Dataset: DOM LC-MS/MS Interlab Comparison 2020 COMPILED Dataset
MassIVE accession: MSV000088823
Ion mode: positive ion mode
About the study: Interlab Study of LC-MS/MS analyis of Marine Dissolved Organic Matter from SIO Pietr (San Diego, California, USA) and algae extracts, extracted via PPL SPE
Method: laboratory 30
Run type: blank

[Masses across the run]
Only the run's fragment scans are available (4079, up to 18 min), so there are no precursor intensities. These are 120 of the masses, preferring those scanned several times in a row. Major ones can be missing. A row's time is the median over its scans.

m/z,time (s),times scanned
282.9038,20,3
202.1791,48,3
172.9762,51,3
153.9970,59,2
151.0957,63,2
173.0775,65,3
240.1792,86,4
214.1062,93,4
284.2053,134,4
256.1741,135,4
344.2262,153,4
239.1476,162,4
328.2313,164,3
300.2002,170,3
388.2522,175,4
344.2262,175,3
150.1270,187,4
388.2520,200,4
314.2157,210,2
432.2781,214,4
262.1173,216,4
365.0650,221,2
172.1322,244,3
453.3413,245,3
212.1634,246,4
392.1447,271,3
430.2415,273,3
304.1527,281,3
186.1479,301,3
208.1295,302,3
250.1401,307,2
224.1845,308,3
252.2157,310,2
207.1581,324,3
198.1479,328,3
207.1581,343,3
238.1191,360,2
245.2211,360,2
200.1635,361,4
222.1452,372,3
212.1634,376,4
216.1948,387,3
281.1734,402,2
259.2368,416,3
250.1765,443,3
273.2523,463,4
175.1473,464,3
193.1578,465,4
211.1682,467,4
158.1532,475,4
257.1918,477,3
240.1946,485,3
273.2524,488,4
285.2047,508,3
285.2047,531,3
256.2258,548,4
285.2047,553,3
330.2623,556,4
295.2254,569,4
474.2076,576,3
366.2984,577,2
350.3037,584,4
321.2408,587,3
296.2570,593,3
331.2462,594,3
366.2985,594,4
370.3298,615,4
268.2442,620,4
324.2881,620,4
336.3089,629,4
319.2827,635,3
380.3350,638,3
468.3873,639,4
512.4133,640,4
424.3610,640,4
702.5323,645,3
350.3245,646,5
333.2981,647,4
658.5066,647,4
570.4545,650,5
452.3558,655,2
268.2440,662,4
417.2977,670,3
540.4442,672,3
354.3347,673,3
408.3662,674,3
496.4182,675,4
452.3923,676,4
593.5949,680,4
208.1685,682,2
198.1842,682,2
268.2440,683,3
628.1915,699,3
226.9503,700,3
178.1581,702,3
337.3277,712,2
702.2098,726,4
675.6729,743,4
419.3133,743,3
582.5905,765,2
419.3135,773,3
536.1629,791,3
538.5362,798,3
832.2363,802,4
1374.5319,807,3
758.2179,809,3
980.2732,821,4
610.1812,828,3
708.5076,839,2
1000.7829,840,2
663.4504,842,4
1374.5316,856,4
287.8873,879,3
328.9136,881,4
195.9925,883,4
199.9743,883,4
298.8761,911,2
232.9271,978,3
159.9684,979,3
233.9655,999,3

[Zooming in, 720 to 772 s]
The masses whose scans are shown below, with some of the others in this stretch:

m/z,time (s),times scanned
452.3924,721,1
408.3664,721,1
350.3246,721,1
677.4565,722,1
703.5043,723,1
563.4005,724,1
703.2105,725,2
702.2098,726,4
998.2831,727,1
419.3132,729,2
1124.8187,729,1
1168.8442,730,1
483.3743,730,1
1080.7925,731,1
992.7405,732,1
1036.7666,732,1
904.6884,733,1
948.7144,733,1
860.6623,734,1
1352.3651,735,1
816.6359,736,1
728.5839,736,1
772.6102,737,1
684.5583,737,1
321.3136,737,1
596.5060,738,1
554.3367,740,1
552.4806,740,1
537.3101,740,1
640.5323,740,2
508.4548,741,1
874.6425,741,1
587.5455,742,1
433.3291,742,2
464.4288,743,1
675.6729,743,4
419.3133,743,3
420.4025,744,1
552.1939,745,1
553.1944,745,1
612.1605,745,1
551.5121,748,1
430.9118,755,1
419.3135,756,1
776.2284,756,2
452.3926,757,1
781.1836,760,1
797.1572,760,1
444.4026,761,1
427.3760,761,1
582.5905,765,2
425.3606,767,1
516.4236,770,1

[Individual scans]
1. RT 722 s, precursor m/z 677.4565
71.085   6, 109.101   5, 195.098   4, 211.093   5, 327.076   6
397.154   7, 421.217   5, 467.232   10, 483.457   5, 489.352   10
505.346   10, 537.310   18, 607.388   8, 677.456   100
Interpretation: Small ions: 109.101 C8H13+, 71.085 C5H11+. No confident formula. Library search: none.

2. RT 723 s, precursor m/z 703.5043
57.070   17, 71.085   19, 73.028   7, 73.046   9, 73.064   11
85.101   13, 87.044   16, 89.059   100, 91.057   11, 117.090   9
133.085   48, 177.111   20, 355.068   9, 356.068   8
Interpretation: Likely siloxane background ion. This scan alone may not settle the call. Confidence 0.93.

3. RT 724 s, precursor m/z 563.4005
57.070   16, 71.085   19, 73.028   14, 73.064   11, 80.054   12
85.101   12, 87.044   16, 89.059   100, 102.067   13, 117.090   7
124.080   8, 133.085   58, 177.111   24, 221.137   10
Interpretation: Small ions: 133.085 C6H13O3+, 117.090 C6H13O2+, 89.059 C4H9O2+, 87.044 C4H7O2+, 85.101 C6H13+, 73.064 C4H9O+, 73.028 C3H5O2+, 71.085 C5H11+, 57.070 C4H9+. Commonly read as 133.085 (polyethylene glycol unit), 89.059 (polyethylene glycol unit), though other structures fit. No confident formula. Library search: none.

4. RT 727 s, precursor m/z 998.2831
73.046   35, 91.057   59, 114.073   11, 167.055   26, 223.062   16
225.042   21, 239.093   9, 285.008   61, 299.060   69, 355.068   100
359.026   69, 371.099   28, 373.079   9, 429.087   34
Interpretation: Likely siloxane background ion. Confidence 0.95.

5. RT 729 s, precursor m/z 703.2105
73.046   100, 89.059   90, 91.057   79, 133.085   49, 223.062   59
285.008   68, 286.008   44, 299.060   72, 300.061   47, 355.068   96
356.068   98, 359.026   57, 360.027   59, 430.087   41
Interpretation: Likely siloxane background ion. Confidence 0.95.

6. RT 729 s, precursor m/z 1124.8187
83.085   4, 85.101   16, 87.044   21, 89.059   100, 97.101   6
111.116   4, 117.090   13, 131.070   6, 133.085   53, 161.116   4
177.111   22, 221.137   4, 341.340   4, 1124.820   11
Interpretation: [M+NH4]+ of C56H114O20; a weak lead is CCCCCCCCCCCCCCCCCCOCCOCCOCCOCCOCCOCCOCCOCCOCCOCCOCCOCCOCCOCCOCCOCCOCCOCCOCCO or something close to it. Confidence 0.51.
Peak formulas, by exact mass:
  83.085 C6H11+
  85.101 C6H13+
  87.044 C4H7O2+
  89.059 C4H9O2+
  97.101 C7H13+
  117.090 C6H13O2+
  131.070 C6H11O3+
  133.085 C6H13O3+
  177.111 C8H17O4+
  341.340 C22H45O2+
  1124.820 precursor
Candidates for C56H114O20 [M+NH4]+, with the chance of each:
  CCCCCCCCCCCCCCCCCCOCCOCCOCCOCCOCCOCCOCCOCCOCCOCCOCCOCCOCCOCCOCCOCCOCCOCCOCCO, p=41%
  something else, p=59%

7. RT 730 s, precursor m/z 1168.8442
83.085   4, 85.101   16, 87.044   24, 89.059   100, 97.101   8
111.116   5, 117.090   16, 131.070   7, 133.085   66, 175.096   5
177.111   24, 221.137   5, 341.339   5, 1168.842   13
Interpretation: [M+NH4]+ of C58H118O21; a weak lead is CCCCCCCCCCCCCCCCCCOCCOCCOCCOCCOCCOCCOCCOCCOCCOCCOCCOCCOCCOCCOCCOCCOCCOCCOCCOCCO or something close to it. Confidence 0.53.
Peak formulas, by exact mass:
  83.085 C6H11+
  85.101 C6H13+
  87.044 C4H7O2+
  89.059 C4H9O2+
  97.101 C7H13+
  111.116 C8H15+
  117.090 C6H13O2+
  131.070 C6H11O3+
  133.085 C6H13O3+
  175.096 C8H15O4+
  177.111 C8H17O4+
  221.137 C10H21O5+
  341.339 C22H45O2+
  1168.842 precursor

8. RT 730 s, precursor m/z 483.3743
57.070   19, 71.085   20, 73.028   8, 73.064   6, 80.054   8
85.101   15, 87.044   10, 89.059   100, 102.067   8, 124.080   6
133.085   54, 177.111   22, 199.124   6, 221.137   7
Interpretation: Small ions: 133.085 C6H13O3+, 89.059 C4H9O2+, 87.044 C4H7O2+, 85.101 C6H13+, 73.064 C4H9O+, 73.028 C3H5O2+, 71.085 C5H11+, 57.070 C4H9+. Commonly read as 133.085 (polyethylene glycol unit), 89.059 (polyethylene glycol unit), though other structures fit. No confident formula. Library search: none.

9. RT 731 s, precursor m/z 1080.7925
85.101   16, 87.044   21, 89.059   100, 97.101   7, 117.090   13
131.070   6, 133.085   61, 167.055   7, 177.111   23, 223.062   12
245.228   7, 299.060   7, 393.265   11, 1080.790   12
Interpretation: Likely formula C54H110O19 ([M+NH4]+, ion C54H114NO19+). Confidence 0.85. Class: Organooxygen compounds.
Peak formulas, by exact mass:
  85.101 C6H13+
  87.044 C4H7O2+
  89.059 C4H9O2+
  97.101 C7H13+
  117.090 C6H13O2+
  131.070 C6H11O3+
  133.085 C6H13O3+
  167.055 C5H11O6+
  177.111 C8H17O4+
  223.062 C14H9NO2+•
  393.265 C26H35NO2+•
  1080.790 precursor
Candidates for C54H110O19 [M+NH4]+, with the chance of each:
  CCCCCCCCCCCCCCCCCCOCCOCCOCCOCCOCCOCCOCCOCCOCCOCCOCCOCCOCCOCCOCCOCCOCCOCCO, p=48%
  something else, p=52%

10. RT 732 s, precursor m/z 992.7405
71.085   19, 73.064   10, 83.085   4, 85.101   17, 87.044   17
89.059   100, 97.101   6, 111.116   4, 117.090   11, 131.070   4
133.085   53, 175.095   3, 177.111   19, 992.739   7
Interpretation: [M+NH4]+ of C50H102O17; a weak lead is CCCCCCCCCCCCCCCCCCOCCOCCOCCOCCOCCOCCOCCOCCOCCOCCOCCOCCOCCOCCOCCOCCO or something close to it. Confidence 0.52.
Peak formulas, by exact mass:
  71.085 C5H11+
  73.064 C4H9O+
  83.085 C6H11+
  85.101 C6H13+
  87.044 C4H7O2+
  89.059 C4H9O2+
  97.101 C7H13+
  111.116 C8H15+
  117.090 C6H13O2+
  131.070 C6H11O3+
  133.085 C6H13O3+
  177.111 C8H17O4+
  992.739 precursor

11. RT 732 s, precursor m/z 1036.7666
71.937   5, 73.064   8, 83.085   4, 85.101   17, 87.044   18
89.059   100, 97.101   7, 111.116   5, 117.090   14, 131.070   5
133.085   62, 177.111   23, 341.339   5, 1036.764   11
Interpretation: Likely formula C52H106O18 ([M+NH4]+, ion C52H110NO18+). Confidence 0.83.
Peak formulas, by exact mass:
  73.064 C4H9O+
  83.085 C6H11+
  85.101 C6H13+
  87.044 C4H7O2+
  89.059 C4H9O2+
  97.101 C7H13+
  111.116 C8H15+
  117.090 C6H13O2+
  131.070 C6H11O3+
  133.085 C6H13O3+
  177.111 C8H17O4+
  341.339 C22H45O2+
  1036.764 precursor
Candidates for C52H106O18 [M+NH4]+, with the chance of each:
  CCCCCCCCCCCCCCCCCCOCCOCCOCCOCCOCCOCCOCCOCCOCCOCCOCCOCCOCCOCCOCCOCCOCCO, p=48%
  something else, p=52%

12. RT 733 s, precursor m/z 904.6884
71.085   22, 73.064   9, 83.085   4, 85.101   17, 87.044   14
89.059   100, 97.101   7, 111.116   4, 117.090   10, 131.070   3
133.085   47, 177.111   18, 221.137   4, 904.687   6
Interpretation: Likely formula C46H94O15 ([M+NH4]+, ion C46H98NO15+). Confidence 0.94. Class: Organooxygen compounds.
Peak formulas, by exact mass:
  71.085 C5H11+
  73.064 C4H9O+
  83.085 C6H11+
  85.101 C6H13+
  87.044 C4H7O2+
  89.059 C4H9O2+
  97.101 C7H13+
  117.090 C6H13O2+
  133.085 C6H13O3+
  177.111 C8H17O4+
  221.137 C10H21O5+
  904.687 precursor
Candidates for C46H94O15 [M+NH4]+, with the chance of each:
  CCCCCCCCCCCCCCCCCCOCCOCCOCCOCCOCCOCCOCCOCCOCCOCCOCCOCCOCCOCCO, p=49%
  something else, p=51%

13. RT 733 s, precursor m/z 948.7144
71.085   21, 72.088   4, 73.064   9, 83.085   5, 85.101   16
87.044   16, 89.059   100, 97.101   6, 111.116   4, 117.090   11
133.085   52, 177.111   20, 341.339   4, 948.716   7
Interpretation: Likely formula C48H98O16 ([M+NH4]+, ion C48H102NO16+). Confidence 0.88.
Peak formulas, by exact mass:
  71.085 C5H11+
  73.064 C4H9O+
  83.085 C6H11+
  85.101 C6H13+
  87.044 C4H7O2+
  89.059 C4H9O2+
  97.101 C7H13+
  117.090 C6H13O2+
  133.085 C6H13O3+
  177.111 C8H17O4+
  341.339 C22H45O2+
  948.716 precursor
Candidates for C48H98O16 [M+NH4]+, with the chance of each:
  CCCCCCCCCCCCCCCCCCOCCOCCOCCOCCOCCOCCOCCOCCOCCOCCOCCOCCOCCOCCOCCO, p=48%
  something else, p=52%

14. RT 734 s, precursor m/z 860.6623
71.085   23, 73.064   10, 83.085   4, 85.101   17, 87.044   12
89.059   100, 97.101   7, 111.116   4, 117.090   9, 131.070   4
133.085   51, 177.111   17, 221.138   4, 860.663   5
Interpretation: [M+NH4]+ of C44H90O14; a weak lead is CCCCCCCCCCCCCCCCCCOCCOCCOCCOCCOCCOCCOCCOCCOCCOCCOCCOCCOCCO or something close to it. Confidence 0.50.
Peak formulas, by exact mass:
  71.085 C5H11+
  73.064 C4H9O+
  83.085 C6H11+
  85.101 C6H13+
  87.044 C4H7O2+
  89.059 C4H9O2+
  97.101 C7H13+
  117.090 C6H13O2+
  133.085 C6H13O3+
  177.111 C8H17O4+
  860.663 precursor

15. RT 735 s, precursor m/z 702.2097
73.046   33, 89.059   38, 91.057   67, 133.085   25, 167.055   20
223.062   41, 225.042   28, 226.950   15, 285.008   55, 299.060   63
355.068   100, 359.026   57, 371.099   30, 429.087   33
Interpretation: Likely siloxane background ion. Confidence 0.95.

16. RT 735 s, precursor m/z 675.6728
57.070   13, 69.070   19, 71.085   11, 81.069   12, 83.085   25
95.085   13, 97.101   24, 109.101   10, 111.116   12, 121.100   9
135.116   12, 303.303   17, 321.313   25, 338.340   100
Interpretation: Ion formula C44H87N2O2+; adduct and structure open. Confidence 0.99. Class: Fatty Acyls.
Peak formulas, by exact mass:
  57.070 C4H9+
  69.070 C5H9+
  71.085 C5H11+
  81.069 C6H9+
  83.085 C6H11+
  95.085 C7H11+
  97.101 C7H13+
  109.101 C8H13+
  111.116 C8H15+
  121.100 C9H13+
  135.116 C10H15+
  303.303 C22H39+
  321.313 C22H41O+
  338.340 C22H44NO+

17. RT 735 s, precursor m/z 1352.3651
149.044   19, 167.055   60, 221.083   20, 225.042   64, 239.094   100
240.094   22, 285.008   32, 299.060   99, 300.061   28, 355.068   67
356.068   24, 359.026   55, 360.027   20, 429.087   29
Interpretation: Likely siloxane background ion. Confidence 0.95.

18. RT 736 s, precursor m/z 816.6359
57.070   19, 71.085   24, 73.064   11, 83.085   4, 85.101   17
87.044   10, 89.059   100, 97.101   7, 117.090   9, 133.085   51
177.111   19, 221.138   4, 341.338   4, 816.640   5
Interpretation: Likely formula C42H86O13 ([M+NH4]+, ion C42H90NO13+). Confidence 0.97. Class: Organooxygen compounds.
Peak formulas, by exact mass:
  57.070 C4H9+
  71.085 C5H11+
  73.064 C4H9O+
  83.085 C6H11+
  85.101 C6H13+
  87.044 C4H7O2+
  89.059 C4H9O2+
  97.101 C7H13+
  117.090 C6H13O2+
  133.085 C6H13O3+
  177.111 C8H17O4+
  816.640 precursor
Candidates for C42H86O13 [M+NH4]+, with the chance of each:
  CCCCCCCCCCCCCCCCCCOCCOCCOCCOCCOCCOCCOCCOCCOCCOCCOCCOCCO, p=49%
  something else, p=51%

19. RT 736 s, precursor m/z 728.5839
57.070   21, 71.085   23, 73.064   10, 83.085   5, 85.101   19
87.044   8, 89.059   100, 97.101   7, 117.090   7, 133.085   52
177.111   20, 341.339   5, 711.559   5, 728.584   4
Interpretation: [M+NH4]+ of C38H78O11; a weak lead is CCCCCCCCCCCCCCCCCCOCCOCCOCCOCCOCCOCCOCCOCCOCCOCCO or something close to it. Confidence 0.69. Class: Organooxygen compounds.
Peak formulas, by exact mass:
  57.070 C4H9+
  71.085 C5H11+
  73.064 C4H9O+
  83.085 C6H11+
  85.101 C6H13+
  87.044 C4H7O2+
  97.101 C7H13+
  117.090 C6H13O2+
  341.339 C22H45O2+
  711.559 C38H79O11+ (NH3 lost)
  728.584 precursor

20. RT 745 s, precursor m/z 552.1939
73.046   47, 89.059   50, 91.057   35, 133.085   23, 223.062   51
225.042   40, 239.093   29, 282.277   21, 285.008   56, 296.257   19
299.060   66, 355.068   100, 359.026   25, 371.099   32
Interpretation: Likely siloxane background ion. Confidence 0.95.

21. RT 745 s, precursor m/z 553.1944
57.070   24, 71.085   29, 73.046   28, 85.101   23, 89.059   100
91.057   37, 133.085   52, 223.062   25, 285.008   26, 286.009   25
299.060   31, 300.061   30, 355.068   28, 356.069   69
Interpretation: Small ions: 133.085 C6H13O3+, 89.059 C4H9O2+, 85.101 C6H13+, 71.085 C5H11+, 57.070 C4H9+. Commonly read as 133.085 (polyethylene glycol unit), 89.059 (polyethylene glycol unit), though other structures fit. No confident formula. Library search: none.

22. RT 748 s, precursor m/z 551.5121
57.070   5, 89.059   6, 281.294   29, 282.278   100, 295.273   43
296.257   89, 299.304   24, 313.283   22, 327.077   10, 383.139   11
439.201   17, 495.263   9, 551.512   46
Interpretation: Ion formula probably C34H67N2O3+. Confidence 0.84.
Peak formulas, by exact mass:
  57.070 C4H9+
  281.294 C18H37N2+
  282.278 C18H36NO+
  295.273 C18H35N2O+
  296.257 C18H34NO2+
  299.304 C18H39N2O+
  313.283 C18H37N2O2+
  551.512 precursor

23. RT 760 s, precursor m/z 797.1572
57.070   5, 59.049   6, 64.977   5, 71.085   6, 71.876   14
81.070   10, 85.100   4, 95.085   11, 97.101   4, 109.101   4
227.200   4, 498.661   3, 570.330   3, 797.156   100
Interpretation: Small ions: 109.101 C8H13+, 97.101 C7H13+, 95.085 C7H11+, 81.070 C6H9+, 71.085 C5H11+, 59.049 C3H7O+, 57.070 C4H9+. No confident formula. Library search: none.

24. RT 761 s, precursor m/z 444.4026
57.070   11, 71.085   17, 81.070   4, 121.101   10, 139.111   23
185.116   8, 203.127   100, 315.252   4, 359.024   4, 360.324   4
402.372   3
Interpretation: Ion formula C26H54NO4+; adduct and structure open. Confidence 1.00. Class: Fatty Acyls.
Peak formulas, by exact mass:
  57.070 C4H9+
  71.085 C5H11+
  121.101 C9H13+
  139.111 C9H15O+
  185.116 C10H17O3+
  203.127 C10H19O4+

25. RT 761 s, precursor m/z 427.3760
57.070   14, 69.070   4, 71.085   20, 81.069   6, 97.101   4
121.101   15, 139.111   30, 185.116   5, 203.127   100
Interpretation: Likely formula C26H50O4 ([M+H]+, ion C26H51O4+). Confidence 0.98. Class: Fatty Acyls.
Peak formulas, by exact mass:
  57.070 C4H9+
  69.070 C5H9+
  71.085 C5H11+
  81.069 C6H9+
  97.101 C7H13+
  121.101 C9H13+
  139.111 C9H15O+
  185.116 C10H17O3+
  203.127 C10H19O4+
Candidates for C26H50O4 [M+H]+, with the chance of each:
  bis (2ethylhexyl) sebacate, CCCCC(CC)COC(=O)CCCCCCCCC(=O)OCC(CC)CCCC, p=11%
  Dioctyl sebacate, CCCCCCCCOC(=O)CCCCCCCCC(=O)OCCCCCCCC, p=8%
  something else, p=81%

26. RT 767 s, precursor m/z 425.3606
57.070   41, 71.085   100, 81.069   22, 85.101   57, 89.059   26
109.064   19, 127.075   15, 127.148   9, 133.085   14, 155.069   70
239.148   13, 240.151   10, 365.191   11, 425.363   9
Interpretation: Level 3: C26H48O4 | [M+H]+ | DINCH or isomer | CC(C)CCCCCCOC(=O)C1CCCCC1C(=O)OCCCCCCC(C)C.
Peak formulas, by exact mass:
  57.070 C4H9+
  71.085 C5H11+
  81.069 C6H9+
  85.101 C6H13+
  109.064 C7H9O+
  127.075 C7H11O2+
  127.148 C9H19+
  155.069 C8H11O3+
  425.363 precursor

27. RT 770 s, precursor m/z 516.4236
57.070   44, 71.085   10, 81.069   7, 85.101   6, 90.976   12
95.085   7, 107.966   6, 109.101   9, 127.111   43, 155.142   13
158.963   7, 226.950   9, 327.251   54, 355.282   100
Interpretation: Likely formula C29H54O6 ([M+NH4]+, ion C29H58NO6+). Confidence 0.98. Class: Glycerolipids.
Peak formulas, by exact mass:
  57.070 C4H9+
  71.085 C5H11+
  81.069 C6H9+
  85.101 C6H13+
  95.085 C7H11+
  109.101 C8H13+
  127.111 C8H15O+
  155.142 C10H19O+
  327.251 C19H35O4+
  355.282 C21H39O4+

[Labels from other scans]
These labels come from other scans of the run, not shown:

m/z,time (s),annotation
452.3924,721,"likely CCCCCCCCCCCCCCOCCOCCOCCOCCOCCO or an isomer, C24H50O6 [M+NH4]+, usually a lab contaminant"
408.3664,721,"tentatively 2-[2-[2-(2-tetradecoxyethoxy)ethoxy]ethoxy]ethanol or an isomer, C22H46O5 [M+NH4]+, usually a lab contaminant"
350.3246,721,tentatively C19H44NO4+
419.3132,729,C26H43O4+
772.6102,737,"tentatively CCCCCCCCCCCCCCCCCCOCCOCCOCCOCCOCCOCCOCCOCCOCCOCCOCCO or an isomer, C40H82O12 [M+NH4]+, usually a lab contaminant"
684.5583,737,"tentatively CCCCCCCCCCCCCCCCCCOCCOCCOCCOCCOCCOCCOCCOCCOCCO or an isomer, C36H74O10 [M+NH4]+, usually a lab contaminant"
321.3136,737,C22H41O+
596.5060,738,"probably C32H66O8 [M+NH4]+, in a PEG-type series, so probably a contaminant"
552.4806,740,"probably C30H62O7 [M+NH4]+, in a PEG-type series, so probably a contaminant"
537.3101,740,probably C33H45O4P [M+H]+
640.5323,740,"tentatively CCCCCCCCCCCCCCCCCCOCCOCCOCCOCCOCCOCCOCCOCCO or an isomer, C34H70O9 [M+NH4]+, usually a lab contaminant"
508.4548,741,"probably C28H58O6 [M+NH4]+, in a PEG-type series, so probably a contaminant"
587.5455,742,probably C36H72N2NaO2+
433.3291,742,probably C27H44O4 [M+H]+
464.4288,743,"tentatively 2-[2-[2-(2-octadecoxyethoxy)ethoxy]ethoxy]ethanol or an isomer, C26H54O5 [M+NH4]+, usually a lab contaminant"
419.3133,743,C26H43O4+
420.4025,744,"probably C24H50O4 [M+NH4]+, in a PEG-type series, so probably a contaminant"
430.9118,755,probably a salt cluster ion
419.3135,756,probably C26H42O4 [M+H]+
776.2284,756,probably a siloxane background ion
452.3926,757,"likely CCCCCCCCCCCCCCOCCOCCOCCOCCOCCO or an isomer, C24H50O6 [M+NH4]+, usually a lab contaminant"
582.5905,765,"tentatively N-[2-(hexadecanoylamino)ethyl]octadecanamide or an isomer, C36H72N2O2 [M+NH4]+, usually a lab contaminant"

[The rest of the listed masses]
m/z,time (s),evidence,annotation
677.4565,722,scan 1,unassigned
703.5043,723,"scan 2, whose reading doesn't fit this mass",unassigned
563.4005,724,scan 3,unassigned
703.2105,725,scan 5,probably a siloxane background ion
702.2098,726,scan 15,probably a siloxane background ion
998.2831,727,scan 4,probably a siloxane background ion
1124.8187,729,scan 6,"tentatively CCCCCCCCCCCCCCCCCCOCCOCCOCCOCCOCCOCCOCCOCCOCCOCCOCCOCCOCCOCCOCCOCCOCCOCCOCCO or an isomer, C56H114O20 [M+NH4]+, usually a lab contaminant"
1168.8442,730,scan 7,"tentatively CCCCCCCCCCCCCCCCCCOCCOCCOCCOCCOCCOCCOCCOCCOCCOCCOCCOCCOCCOCCOCCOCCOCCOCCOCCOCCO or an isomer, C58H118O21 [M+NH4]+, usually a lab contaminant"
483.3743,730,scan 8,unassigned
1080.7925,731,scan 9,"probably C54H110O19 [M+NH4]+, in a PEG-type series, so probably a contaminant"
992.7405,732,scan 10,"tentatively CCCCCCCCCCCCCCCCCCOCCOCCOCCOCCOCCOCCOCCOCCOCCOCCOCCOCCOCCOCCOCCOCCO or an isomer, C50H102O17 [M+NH4]+, usually a lab contaminant"
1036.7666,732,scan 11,"probably C52H106O18 [M+NH4]+, in a PEG-type series, so probably a contaminant"
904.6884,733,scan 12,"probably C46H94O15 [M+NH4]+, in a PEG-type series, so probably a contaminant"
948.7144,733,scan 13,"probably C48H98O16 [M+NH4]+, in a PEG-type series, so probably a contaminant"
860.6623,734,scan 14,"tentatively CCCCCCCCCCCCCCCCCCOCCOCCOCCOCCOCCOCCOCCOCCOCCOCCOCCOCCOCCO or an isomer, C44H90O14 [M+NH4]+, usually a lab contaminant"
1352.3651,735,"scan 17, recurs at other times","probably a siloxane background ion (perhaps background, or a peak's tail)"
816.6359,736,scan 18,"probably C42H86O13 [M+NH4]+, in a PEG-type series, so probably a contaminant"
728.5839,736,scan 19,"tentatively CCCCCCCCCCCCCCCCCCOCCOCCOCCOCCOCCOCCOCCOCCOCCOCCO or an isomer, C38H78O11 [M+NH4]+, usually a lab contaminant"
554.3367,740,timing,probably [M+NH4]+ of the molecule that gives 537.3101 (C33H45O4P)
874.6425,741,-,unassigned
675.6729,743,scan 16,C44H87N2O2+
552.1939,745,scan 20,probably a siloxane background ion
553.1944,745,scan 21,unassigned
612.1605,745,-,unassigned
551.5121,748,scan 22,tentatively C34H67N2O3+
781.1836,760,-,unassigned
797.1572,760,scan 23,unassigned
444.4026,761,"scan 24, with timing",probably [M+NH4]+ of the molecule that gives 427.3760 (C26H50O4)
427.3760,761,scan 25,probably C26H50O4 [M+H]+
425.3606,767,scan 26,"tentatively DINCH or an isomer, C26H48O4 [M+H]+, usually a lab contaminant"
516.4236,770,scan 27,probably C29H54O6 [M+NH4]+

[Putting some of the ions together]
- At 740 s, 2 masses probably come from one molecule, C33H45O4P: 537.3101 [M+H]+ and 554.3367 [M+NH4]+.
- At 761 s, 2 masses probably come from one molecule, C26H50O4: 427.3760 [M+H]+ and 444.4026 [M+NH4]+.